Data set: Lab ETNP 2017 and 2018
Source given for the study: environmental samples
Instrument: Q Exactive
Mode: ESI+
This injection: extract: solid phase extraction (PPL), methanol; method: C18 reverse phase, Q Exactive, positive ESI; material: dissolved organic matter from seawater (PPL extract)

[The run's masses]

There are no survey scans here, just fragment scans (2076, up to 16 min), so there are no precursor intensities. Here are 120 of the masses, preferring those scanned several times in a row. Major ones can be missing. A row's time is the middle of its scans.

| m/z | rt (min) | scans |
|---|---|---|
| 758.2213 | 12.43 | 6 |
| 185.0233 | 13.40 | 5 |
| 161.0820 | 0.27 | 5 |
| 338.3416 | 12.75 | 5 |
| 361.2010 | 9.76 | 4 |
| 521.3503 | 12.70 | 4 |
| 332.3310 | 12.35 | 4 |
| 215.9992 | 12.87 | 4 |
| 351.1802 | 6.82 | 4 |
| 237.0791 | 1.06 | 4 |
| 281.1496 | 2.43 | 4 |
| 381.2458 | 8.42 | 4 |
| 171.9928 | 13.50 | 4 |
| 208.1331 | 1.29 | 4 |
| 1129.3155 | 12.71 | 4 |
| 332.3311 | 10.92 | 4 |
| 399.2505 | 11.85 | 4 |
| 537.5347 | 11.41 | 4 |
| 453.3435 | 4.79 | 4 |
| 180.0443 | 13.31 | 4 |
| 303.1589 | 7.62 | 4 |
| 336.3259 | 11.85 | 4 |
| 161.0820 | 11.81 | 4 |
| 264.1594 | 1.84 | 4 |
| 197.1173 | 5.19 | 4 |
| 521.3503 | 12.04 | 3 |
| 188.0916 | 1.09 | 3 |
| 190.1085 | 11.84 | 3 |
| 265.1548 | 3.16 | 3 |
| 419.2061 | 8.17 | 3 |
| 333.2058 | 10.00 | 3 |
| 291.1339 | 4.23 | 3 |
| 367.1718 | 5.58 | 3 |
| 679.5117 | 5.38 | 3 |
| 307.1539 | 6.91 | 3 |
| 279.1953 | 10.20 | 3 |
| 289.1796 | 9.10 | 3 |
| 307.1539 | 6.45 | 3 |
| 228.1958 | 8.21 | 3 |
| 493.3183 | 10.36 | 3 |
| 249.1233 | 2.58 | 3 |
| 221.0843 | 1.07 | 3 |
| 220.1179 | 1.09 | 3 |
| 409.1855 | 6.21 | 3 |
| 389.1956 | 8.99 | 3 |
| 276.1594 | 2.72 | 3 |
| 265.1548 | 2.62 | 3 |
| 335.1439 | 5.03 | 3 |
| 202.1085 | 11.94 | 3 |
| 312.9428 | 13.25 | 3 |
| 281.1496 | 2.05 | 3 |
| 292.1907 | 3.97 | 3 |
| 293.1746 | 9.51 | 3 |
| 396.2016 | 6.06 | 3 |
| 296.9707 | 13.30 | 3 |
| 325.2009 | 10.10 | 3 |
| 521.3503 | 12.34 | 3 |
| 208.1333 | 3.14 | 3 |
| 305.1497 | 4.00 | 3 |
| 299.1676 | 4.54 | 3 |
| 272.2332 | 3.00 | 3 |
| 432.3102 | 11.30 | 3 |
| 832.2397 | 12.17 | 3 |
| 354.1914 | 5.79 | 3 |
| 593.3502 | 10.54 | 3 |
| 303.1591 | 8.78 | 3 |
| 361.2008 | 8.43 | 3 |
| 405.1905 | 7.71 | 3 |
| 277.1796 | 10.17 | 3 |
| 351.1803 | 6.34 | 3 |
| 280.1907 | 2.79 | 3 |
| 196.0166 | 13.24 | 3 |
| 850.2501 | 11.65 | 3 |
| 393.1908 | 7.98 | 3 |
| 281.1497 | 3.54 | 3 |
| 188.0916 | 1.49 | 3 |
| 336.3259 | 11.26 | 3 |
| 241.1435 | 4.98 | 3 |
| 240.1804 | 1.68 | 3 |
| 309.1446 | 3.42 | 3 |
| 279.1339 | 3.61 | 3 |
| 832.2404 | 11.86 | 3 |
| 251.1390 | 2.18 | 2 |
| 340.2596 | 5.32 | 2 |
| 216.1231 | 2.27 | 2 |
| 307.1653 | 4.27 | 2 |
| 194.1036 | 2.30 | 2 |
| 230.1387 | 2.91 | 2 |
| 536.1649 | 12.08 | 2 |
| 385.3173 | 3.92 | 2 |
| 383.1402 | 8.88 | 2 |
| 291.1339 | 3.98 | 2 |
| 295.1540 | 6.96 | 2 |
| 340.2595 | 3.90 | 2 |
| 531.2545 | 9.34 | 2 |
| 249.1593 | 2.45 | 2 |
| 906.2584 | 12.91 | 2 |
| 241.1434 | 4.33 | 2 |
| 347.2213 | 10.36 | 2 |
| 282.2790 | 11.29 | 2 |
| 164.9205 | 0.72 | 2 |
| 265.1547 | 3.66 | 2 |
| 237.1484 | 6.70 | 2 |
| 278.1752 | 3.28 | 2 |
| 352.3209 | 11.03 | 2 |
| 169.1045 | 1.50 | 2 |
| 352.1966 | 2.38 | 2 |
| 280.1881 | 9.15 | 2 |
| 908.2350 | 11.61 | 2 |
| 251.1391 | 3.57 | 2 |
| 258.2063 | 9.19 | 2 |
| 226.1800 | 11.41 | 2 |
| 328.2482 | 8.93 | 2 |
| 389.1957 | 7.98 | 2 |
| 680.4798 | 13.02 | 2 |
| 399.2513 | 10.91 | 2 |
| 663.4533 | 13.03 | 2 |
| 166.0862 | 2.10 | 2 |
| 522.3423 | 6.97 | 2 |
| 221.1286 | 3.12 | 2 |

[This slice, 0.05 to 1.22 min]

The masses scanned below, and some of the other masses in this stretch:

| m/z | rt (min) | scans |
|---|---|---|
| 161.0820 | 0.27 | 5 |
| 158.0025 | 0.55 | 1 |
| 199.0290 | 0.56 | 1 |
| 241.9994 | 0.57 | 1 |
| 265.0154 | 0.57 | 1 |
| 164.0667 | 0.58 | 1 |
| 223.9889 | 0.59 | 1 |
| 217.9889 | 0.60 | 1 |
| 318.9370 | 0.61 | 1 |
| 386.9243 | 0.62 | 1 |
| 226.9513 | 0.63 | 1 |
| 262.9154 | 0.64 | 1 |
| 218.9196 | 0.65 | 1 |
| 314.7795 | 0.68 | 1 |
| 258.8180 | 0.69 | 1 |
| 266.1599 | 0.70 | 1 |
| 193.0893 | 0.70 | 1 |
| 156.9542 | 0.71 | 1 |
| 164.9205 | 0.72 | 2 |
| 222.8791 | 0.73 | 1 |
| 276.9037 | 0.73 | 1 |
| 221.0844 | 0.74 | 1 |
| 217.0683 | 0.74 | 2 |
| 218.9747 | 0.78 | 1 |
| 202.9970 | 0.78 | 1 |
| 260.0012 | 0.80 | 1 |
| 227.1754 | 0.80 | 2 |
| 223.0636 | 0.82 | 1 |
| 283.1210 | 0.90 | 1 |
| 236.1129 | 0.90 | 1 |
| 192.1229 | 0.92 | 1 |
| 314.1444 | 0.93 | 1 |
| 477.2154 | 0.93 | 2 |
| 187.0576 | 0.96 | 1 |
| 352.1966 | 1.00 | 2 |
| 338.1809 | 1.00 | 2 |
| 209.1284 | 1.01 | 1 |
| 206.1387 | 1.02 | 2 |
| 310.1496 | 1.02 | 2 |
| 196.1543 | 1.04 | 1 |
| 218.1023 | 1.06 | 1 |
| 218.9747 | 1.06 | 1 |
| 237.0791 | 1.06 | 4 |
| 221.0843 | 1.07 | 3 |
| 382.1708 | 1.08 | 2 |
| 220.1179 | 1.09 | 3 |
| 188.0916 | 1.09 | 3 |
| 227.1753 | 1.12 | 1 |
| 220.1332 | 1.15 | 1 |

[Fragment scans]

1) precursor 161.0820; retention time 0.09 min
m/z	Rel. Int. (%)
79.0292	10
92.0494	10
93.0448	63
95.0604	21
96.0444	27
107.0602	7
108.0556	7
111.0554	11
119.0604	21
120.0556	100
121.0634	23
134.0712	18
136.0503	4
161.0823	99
Composition C8H9N4+; not identified further.
Annotated peaks: 161.0823: precursor | 134.0712: C7H8N3+ loss of HCN | 121.0634: C6H7N3+• | 120.0556: C6H6N3+ loss of C2H3N | 119.0604: C7H7N2+ loss of CH2N2 | 108.0556: C5H6N3+ loss of C3H3N | 107.0602: C6H7N2+ loss of C2H2N2 | 95.0604: C5H7N2+ loss of C3H2N2 | 93.0448: C5H5N2+ loss of C3H4N2 | 92.0494: C6H6N+ loss of C2H3N3 | 79.0292: C4H3N2+ loss of C4H6N2

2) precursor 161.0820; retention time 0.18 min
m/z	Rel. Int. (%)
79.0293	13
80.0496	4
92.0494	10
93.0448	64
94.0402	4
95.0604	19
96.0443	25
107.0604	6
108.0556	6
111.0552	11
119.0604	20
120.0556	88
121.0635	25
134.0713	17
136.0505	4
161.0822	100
Composition C8H9N4+; not identified further.
Annotated peaks: 161.0822: precursor | 134.0713: C7H8N3+ loss of HCN | 121.0635: C6H7N3+• | 120.0556: C6H6N3+ loss of C2H3N | 119.0604: C7H7N2+ loss of CH2N2 | 108.0556: C5H6N3+ loss of C3H3N | 107.0604: C6H7N2+ loss of C2H2N2 | 95.0604: C5H7N2+ loss of C3H2N2 | 94.0402: C4H4N3+ loss of C4H5N | 93.0448: C5H5N2+ loss of C3H4N2 | 92.0494: C6H6N+ loss of C2H3N3 | 80.0496: C5H6N+ loss of C3H3N3 | 79.0293: C4H3N2+ loss of C4H6N2

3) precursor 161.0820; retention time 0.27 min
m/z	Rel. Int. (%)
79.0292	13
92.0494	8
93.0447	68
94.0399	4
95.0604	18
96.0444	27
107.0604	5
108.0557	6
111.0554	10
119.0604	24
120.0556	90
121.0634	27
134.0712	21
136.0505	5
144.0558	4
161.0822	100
Composition C8H9N4+; not identified further.
Annotated peaks: 161.0822: precursor | 144.0558: C8H6N3+ loss of NH3 | 134.0712: C7H8N3+ loss of HCN | 121.0634: C6H7N3+• | 120.0556: C6H6N3+ loss of C2H3N | 119.0604: C7H7N2+ loss of CH2N2 | 108.0557: C5H6N3+ loss of C3H3N | 107.0604: C6H7N2+ loss of C2H2N2 | 95.0604: C5H7N2+ loss of C3H2N2 | 94.0399: C4H4N3+ loss of C4H5N | 93.0447: C5H5N2+ loss of C3H4N2 | 92.0494: C6H6N+ loss of C2H3N3 | 79.0292: C4H3N2+ loss of C4H6N2

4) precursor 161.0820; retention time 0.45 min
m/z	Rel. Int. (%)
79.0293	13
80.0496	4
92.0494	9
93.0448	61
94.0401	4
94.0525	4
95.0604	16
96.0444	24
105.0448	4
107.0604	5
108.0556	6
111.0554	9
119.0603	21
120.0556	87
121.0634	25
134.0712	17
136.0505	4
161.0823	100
Composition C8H9N4+; not identified further.
Annotated peaks: 161.0823: precursor | 134.0712: C7H8N3+ loss of HCN | 121.0634: C6H7N3+• | 120.0556: C6H6N3+ loss of C2H3N | 119.0603: C7H7N2+ loss of CH2N2 | 108.0556: C5H6N3+ loss of C3H3N | 107.0604: C6H7N2+ loss of C2H2N2 | 105.0448: C6H5N2+ loss of C2H4N2 | 95.0604: C5H7N2+ loss of C3H2N2 | 94.0401: C4H4N3+ loss of C4H5N | 93.0448: C5H5N2+ loss of C3H4N2 | 92.0494: C6H6N+ loss of C2H3N3 | 80.0496: C5H6N+ loss of C3H3N3 | 79.0293: C4H3N2+ loss of C4H6N2

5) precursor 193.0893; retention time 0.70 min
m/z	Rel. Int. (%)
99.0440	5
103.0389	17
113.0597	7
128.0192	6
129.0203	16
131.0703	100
C8H17O3S+; most likely C8H17O3S as [M]+. No structure assigned.
Annotated peaks: 131.0703: C6H11O3+ loss of C2H6S | 113.0597: C6H9O2+ | 103.0389: C4H7O3+ loss of C4H10S | 99.0440: C5H7O2+
Ranked candidates for C8H17O3S [M]+: COC(=O)CC(O)CC[S+](C)C (in silico) (0.14) | other (0.86)

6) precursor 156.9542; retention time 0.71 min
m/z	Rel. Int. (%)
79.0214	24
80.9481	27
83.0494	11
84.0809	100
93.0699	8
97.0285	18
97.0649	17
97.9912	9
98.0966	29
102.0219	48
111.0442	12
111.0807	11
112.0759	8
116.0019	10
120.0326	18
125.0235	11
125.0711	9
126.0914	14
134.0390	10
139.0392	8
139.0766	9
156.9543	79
No annotation.

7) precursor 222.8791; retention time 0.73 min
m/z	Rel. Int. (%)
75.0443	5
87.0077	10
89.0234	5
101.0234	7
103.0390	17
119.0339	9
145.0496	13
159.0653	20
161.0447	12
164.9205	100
No confident match or formula.

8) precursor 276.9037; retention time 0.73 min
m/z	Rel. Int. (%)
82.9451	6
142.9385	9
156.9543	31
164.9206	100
Reads as inorganic or metal-containing ion.

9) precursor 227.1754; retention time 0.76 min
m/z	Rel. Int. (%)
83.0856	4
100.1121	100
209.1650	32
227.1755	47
Composition C12H23N2O2+; not identified further.
Annotated peaks: 227.1755: precursor | 209.1650: C12H21N2O+ loss of H2O | 100.1121: C6H14N+ | 83.0856: C6H11+

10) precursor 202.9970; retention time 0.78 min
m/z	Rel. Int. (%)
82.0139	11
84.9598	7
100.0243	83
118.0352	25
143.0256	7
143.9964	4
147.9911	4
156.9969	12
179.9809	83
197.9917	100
Likely magnesium adduct ion: MgC4H7N2O4S+.

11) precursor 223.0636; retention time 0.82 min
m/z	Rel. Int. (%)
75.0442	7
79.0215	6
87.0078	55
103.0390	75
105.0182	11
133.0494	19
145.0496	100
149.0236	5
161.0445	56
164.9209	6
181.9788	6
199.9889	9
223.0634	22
By mass alone: 161.0445 C6H9O5+, 145.0496 C6H9O4+, 133.0494 C5H9O4+, 105.0182 C3H5O4+, 103.0390 C4H7O3+, 87.0078 C3H3O3+, 75.0442 C3H7O2+.

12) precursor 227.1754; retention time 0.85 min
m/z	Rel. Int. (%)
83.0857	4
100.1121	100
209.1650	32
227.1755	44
Composition C12H23N2O2+; not identified further.
Annotated peaks: 227.1755: precursor | 209.1650: C12H21N2O+ loss of H2O | 100.1121: C6H14N+ | 83.0857: C6H11+

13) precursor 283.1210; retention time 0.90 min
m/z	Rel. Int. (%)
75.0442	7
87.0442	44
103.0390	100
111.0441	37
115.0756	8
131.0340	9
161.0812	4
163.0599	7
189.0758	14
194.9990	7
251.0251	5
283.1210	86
Ranked ion formulas (unconfirmed): C11H23O6S+, score 0.80. The first would be C11H22O6S as [M+H]+. Under C11H23O6S+: peaks explained: 189.0758 C8H13O5+, 163.0599 C6H11O5+, 161.0812 C7H13O4+, 131.0340 C5H7O4+, 115.0756 C6H11O2+, 111.0441 C6H7O2+, 103.0390 C4H7O3+, 87.0442 C4H7O2+, 75.0442 C3H7O2+.

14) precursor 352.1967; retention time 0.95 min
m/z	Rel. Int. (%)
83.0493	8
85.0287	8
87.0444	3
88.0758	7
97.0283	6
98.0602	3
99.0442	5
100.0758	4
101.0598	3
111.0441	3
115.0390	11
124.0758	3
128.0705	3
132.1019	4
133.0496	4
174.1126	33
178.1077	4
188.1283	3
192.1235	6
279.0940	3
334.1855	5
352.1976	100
Composition C15H30NO8+; not identified further.
Annotated peaks: 352.1976: precursor | 334.1855: C15H28NO7+ loss of H2O | 192.1235: C8H18NO4+ | 188.1283: C9H18NO3+ | 178.1077: C7H16NO4+ | 174.1126: C8H16NO3+ | 133.0496: C5H9O4+ | 132.1019: C6H14NO2+ | 128.0705: C6H10NO2+ | 124.0758: C7H10NO+ | 115.0390: C5H7O3+ | 111.0441: C6H7O2+ | 101.0598: C5H9O2+ | 100.0758: C5H10NO+ | 99.0442: C5H7O2+ | 98.0602: C5H8NO+ | 97.0283: C5H5O2+ | 88.0758: C4H10NO+ | 87.0444: C4H7O2+ | 85.0287: C4H5O2+ | 83.0493: C5H7O+

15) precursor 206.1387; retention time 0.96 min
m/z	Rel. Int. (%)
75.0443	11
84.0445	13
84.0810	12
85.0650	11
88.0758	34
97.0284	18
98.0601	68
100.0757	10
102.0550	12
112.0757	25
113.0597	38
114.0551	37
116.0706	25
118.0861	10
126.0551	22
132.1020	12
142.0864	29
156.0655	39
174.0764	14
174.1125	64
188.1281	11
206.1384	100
Composition C9H20NO4+; not identified further.
Annotated peaks: 206.1384: precursor | 188.1281: C9H18NO3+ loss of H2O | 174.1125: C8H16NO3+ loss of CH4O | 142.0864: C7H12NO2+ | 132.1020: C6H14NO2+ loss of C3H6O2 | 126.0551: C6H8NO2+ | 118.0861: C5H12NO2+ loss of C4H8O2 | 116.0706: C5H10NO2+ loss of C4H10O2 | 113.0597: C6H9O2+ | 112.0757: C6H10NO+ | 102.0550: C4H8NO2+ | 100.0757: C5H10NO+ | 98.0601: C5H8NO+ | 97.0284: C5H5O2+ | 88.0758: C4H10NO+ | 85.0650: C5H9O+ | 84.0810: C5H10N+ | 84.0445: C4H6NO+ | 75.0443: C3H7O2+

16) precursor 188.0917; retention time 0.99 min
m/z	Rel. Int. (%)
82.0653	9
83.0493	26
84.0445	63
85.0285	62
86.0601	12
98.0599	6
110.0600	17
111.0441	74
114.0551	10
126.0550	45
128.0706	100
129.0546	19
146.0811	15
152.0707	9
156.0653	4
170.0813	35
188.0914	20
Composition C8H14NO4+; not identified further. Possibly formed in the source.
Annotated peaks: 188.0914: precursor | 170.0813: C8H12NO3+ loss of H2O | 156.0653: C7H10NO3+ loss of CH4O | 152.0707: C8H10NO2+ loss of 2 H2O | 146.0811: C6H12NO3+ loss of C2H2O | 129.0546: C6H9O3+ loss of C2H5NO | 128.0706: C6H10NO2+ loss of C2H4O2 | 126.0550: C6H8NO2+ loss of C2H6O2 | 114.0551: C5H8NO2+ loss of C3H6O2 | 111.0441: C6H7O2+ loss of C2H7NO2 | 110.0600: C6H8NO+ loss of C2H6O3 | 98.0599: C5H8NO+ loss of C3H6O3 | 86.0601: C4H8NO+ | 85.0285: C4H5O2+ | 84.0445: C4H6NO+ | 83.0493: C5H7O+ | 82.0653: C5H8N+

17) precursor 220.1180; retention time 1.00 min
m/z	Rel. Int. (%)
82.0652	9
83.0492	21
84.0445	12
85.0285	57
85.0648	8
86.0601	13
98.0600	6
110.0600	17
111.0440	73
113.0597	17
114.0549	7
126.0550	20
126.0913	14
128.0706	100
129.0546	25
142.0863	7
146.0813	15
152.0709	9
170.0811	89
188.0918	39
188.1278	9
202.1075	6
C9H18NO5+; most likely C9H17NO5 as [M+H]+. No structure assigned. Likely class: Organooxygen compounds.
Annotated peaks: 202.1075: C9H16NO4+ loss of H2O | 188.0918: C8H14NO4+ loss of CH4O | 170.0811: C8H12NO3+ | 152.0709: C8H10NO2+ | 146.0813: C6H12NO3+ loss of C3H6O2 | 142.0863: C7H12NO2+ loss of C2H6O3 | 129.0546: C6H9O3+ loss of C3H9NO2 | 128.0706: C6H10NO2+ loss of C3H8O3 | 126.0913: C7H12NO+ loss of C2H6O4 | 126.0550: C6H8NO2+ | 114.0549: C5H8NO2+ | 113.0597: C6H9O2+ | 111.0440: C6H7O2+ | 110.0600: C6H8NO+ | 98.0600: C5H8NO+ | 86.0601: C4H8NO+ | 85.0648: C5H9O+ | 85.0285: C4H5O2+ | 84.0445: C4H6NO+ | 83.0492: C5H7O+ | 82.0652: C5H8N+

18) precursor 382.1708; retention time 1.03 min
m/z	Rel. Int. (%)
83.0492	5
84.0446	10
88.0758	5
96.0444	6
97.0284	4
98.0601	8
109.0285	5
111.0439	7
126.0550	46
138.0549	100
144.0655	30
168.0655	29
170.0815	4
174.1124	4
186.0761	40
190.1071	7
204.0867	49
C15H28NO10+; most likely C15H27NO10 as [M+H]+. No structure assigned.
Annotated peaks: 204.0867: C8H14NO5+ | 190.1071: C8H16NO4+ | 186.0761: C8H12NO4+ | 174.1124: C8H16NO3+ | 170.0815: C8H12NO3+ | 168.0655: C8H10NO3+ | 144.0655: C6H10NO3+ | 138.0549: C7H8NO2+ | 126.0550: C6H8NO2+ | 111.0439: C6H7O2+ | 109.0285: C6H5O2+ | 98.0601: C5H8NO+ | 97.0284: C5H5O2+ | 96.0444: C5H6NO+ | 88.0758: C4H10NO+ | 84.0446: C4H6NO+ | 83.0492: C5H7O+

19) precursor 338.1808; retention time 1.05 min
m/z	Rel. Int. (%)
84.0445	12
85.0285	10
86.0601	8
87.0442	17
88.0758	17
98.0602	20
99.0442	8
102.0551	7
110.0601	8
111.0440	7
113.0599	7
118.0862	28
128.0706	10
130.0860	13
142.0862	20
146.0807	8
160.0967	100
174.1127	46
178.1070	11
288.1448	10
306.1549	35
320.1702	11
Composition C14H28NO8+; not identified further.
Annotated peaks: 320.1702: C14H26NO7+ loss of H2O | 306.1549: C13H24NO7+ loss of CH4O | 288.1448: C13H22NO6+ | 178.1070: C7H16NO4+ | 174.1127: C8H16NO3+ | 160.0967: C7H14NO3+ | 146.0807: C6H12NO3+ | 142.0862: C7H12NO2+ | 130.0860: C6H12NO2+ | 128.0706: C6H10NO2+ | 118.0862: C5H12NO2+ | 113.0599: C6H9O2+ | 111.0440: C6H7O2+ | 110.0601: C6H8NO+ | 102.0551: C4H8NO2+ | 99.0442: C5H7O2+ | 98.0602: C5H8NO+ | 88.0758: C4H10NO+ | 87.0442: C4H7O2+ | 86.0601: C4H8NO+ | 85.0285: C4H5O2+ | 84.0445: C4H6NO+

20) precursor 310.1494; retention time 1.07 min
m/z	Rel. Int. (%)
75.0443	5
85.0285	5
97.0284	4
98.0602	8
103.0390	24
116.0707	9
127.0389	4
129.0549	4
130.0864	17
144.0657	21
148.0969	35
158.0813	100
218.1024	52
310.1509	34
Composition C12H24NO8+; not identified further.
Annotated peaks: 310.1509: precursor | 218.1024: C9H16NO5+ loss of C3H8O3 | 158.0813: C7H12NO3+ | 148.0969: C6H14NO3+ | 144.0657: C6H10NO3+ | 130.0864: C6H12NO2+ | 129.0549: C6H9O3+ | 127.0389: C6H7O3+ | 116.0707: C5H10NO2+ | 103.0390: C4H7O3+ | 98.0602: C5H8NO+ | 97.0284: C5H5O2+ | 85.0285: C4H5O2+ | 75.0443: C3H7O2+

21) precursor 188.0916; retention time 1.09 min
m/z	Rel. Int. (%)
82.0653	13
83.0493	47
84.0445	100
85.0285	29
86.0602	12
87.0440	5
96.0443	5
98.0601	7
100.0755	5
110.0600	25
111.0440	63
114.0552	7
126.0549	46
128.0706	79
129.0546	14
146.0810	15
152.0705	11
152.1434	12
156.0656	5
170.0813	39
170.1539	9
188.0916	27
Composition C8H14NO4+; not identified further. Possibly formed in the source.
Annotated peaks: 188.0916: precursor | 170.0813: C8H12NO3+ loss of H2O | 156.0656: C7H10NO3+ loss of CH4O | 152.0705: C8H10NO2+ loss of 2 H2O | 146.0810: C6H12NO3+ loss of C2H2O | 129.0546: C6H9O3+ loss of C2H5NO | 128.0706: C6H10NO2+ loss of C2H4O2 | 126.0549: C6H8NO2+ loss of C2H6O2 | 114.0552: C5H8NO2+ loss of C3H6O2 | 111.0440: C6H7O2+ loss of C2H7NO2 | 110.0600: C6H8NO+ loss of C2H6O3 | 100.0755: C5H10NO+ loss of C3H4O3 | 98.0601: C5H8NO+ loss of C3H6O3 | 96.0443: C5H6NO+ loss of C3H8O3 | 87.0440: C4H7O2+ | 86.0602: C4H8NO+ | 85.0285: C4H5O2+ | 84.0445: C4H6NO+ | 83.0493: C5H7O+ | 82.0653: C5H8N+

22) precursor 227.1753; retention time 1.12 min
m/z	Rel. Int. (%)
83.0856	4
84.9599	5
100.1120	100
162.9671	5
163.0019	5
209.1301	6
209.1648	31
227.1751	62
C12H23N2O2+; most likely C12H22N2O2 as [M+H]+. No structure assigned.
Annotated peaks: 227.1751: precursor | 209.1648: C12H21N2O+ loss of H2O | 100.1120: C6H14N+ | 83.0856: C6H11+
Ranked candidates for C12H22N2O2 [M+H]+: 1,8-diazacyclotetradecane-2,7-dione, O=C1CCCCC(=O)NCCCCCCN1 (0.26) | other (0.74)

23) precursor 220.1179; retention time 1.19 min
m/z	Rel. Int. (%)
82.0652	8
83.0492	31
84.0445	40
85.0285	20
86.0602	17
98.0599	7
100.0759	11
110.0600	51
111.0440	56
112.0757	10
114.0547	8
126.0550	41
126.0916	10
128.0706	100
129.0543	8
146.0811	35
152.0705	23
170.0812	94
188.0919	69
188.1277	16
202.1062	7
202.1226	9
C9H18NO5+; most likely C9H17NO5 as [M+H]+. No structure assigned. Likely class: Organooxygen compounds.
Annotated peaks: 188.0919: C8H14NO4+ loss of CH4O | 170.0812: C8H12NO3+ | 152.0705: C8H10NO2+ | 146.0811: C6H12NO3+ loss of C3H6O2 | 129.0543: C6H9O3+ loss of C3H9NO2 | 128.0706: C6H10NO2+ loss of C3H8O3 | 126.0916: C7H12NO+ loss of C2H6O4 | 126.0550: C6H8NO2+ | 114.0547: C5H8NO2+ | 112.0757: C6H10NO+ | 111.0440: C6H7O2+ | 110.0600: C6H8NO+ | 100.0759: C5H10NO+ | 98.0599: C5H8NO+ | 86.0602: C4H8NO+ | 85.0285: C4H5O2+ | 84.0445: C4H6NO+ | 83.0492: C5H7O+ | 82.0652: C5H8N+

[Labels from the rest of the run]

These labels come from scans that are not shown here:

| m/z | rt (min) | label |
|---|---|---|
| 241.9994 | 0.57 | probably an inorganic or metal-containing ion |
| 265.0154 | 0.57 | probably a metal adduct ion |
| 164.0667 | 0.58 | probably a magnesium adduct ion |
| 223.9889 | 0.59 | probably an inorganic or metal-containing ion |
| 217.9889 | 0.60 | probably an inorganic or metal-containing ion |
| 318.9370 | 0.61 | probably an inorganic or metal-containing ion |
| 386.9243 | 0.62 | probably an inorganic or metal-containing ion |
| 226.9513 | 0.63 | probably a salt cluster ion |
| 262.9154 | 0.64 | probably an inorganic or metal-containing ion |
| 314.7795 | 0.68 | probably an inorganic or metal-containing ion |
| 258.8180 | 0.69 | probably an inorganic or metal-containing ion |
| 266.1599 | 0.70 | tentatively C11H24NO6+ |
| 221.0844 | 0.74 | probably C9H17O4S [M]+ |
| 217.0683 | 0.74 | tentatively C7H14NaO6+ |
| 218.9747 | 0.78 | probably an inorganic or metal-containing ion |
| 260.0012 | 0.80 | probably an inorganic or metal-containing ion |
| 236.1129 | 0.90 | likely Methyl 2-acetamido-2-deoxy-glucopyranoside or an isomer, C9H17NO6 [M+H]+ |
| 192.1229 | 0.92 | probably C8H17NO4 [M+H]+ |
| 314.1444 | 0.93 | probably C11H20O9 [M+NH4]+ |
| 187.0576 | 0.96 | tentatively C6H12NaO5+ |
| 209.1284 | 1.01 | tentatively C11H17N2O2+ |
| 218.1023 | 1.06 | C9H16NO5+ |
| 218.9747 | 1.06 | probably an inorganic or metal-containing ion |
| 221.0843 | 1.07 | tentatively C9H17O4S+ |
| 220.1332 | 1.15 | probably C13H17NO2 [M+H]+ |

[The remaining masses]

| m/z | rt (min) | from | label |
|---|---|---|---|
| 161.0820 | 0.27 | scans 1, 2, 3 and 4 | C8H9N4+ |
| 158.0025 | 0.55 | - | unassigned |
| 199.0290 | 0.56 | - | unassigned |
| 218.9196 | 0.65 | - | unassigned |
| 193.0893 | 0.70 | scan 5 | probably C8H17O3S [M]+ |
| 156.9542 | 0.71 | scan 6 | unassigned |
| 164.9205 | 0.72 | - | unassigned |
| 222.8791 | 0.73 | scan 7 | unassigned |
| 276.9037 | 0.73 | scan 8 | probably an inorganic or metal-containing ion |
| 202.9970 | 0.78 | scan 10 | probably a magnesium adduct ion |
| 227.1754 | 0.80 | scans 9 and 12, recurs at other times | C12H23N2O2+ (perhaps background, or a peak's tail) |
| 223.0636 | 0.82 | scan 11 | unassigned |
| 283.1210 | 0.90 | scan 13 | unassigned |
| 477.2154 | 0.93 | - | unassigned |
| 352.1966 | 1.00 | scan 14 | C15H30NO8+ |
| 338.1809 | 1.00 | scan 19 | C14H28NO8+ |
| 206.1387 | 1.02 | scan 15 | C9H20NO4+ |
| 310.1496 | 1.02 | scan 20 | C12H24NO8+ |
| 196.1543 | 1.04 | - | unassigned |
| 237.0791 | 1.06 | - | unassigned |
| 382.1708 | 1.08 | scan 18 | probably C15H27NO10 [M+H]+ |
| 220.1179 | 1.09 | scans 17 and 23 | probably C9H17NO5 [M+H]+ |
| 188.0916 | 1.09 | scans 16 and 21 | C8H14NO4+ |
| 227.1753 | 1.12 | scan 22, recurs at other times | probably C12H22N2O2 [M+H]+ (perhaps background, or a peak's tail) |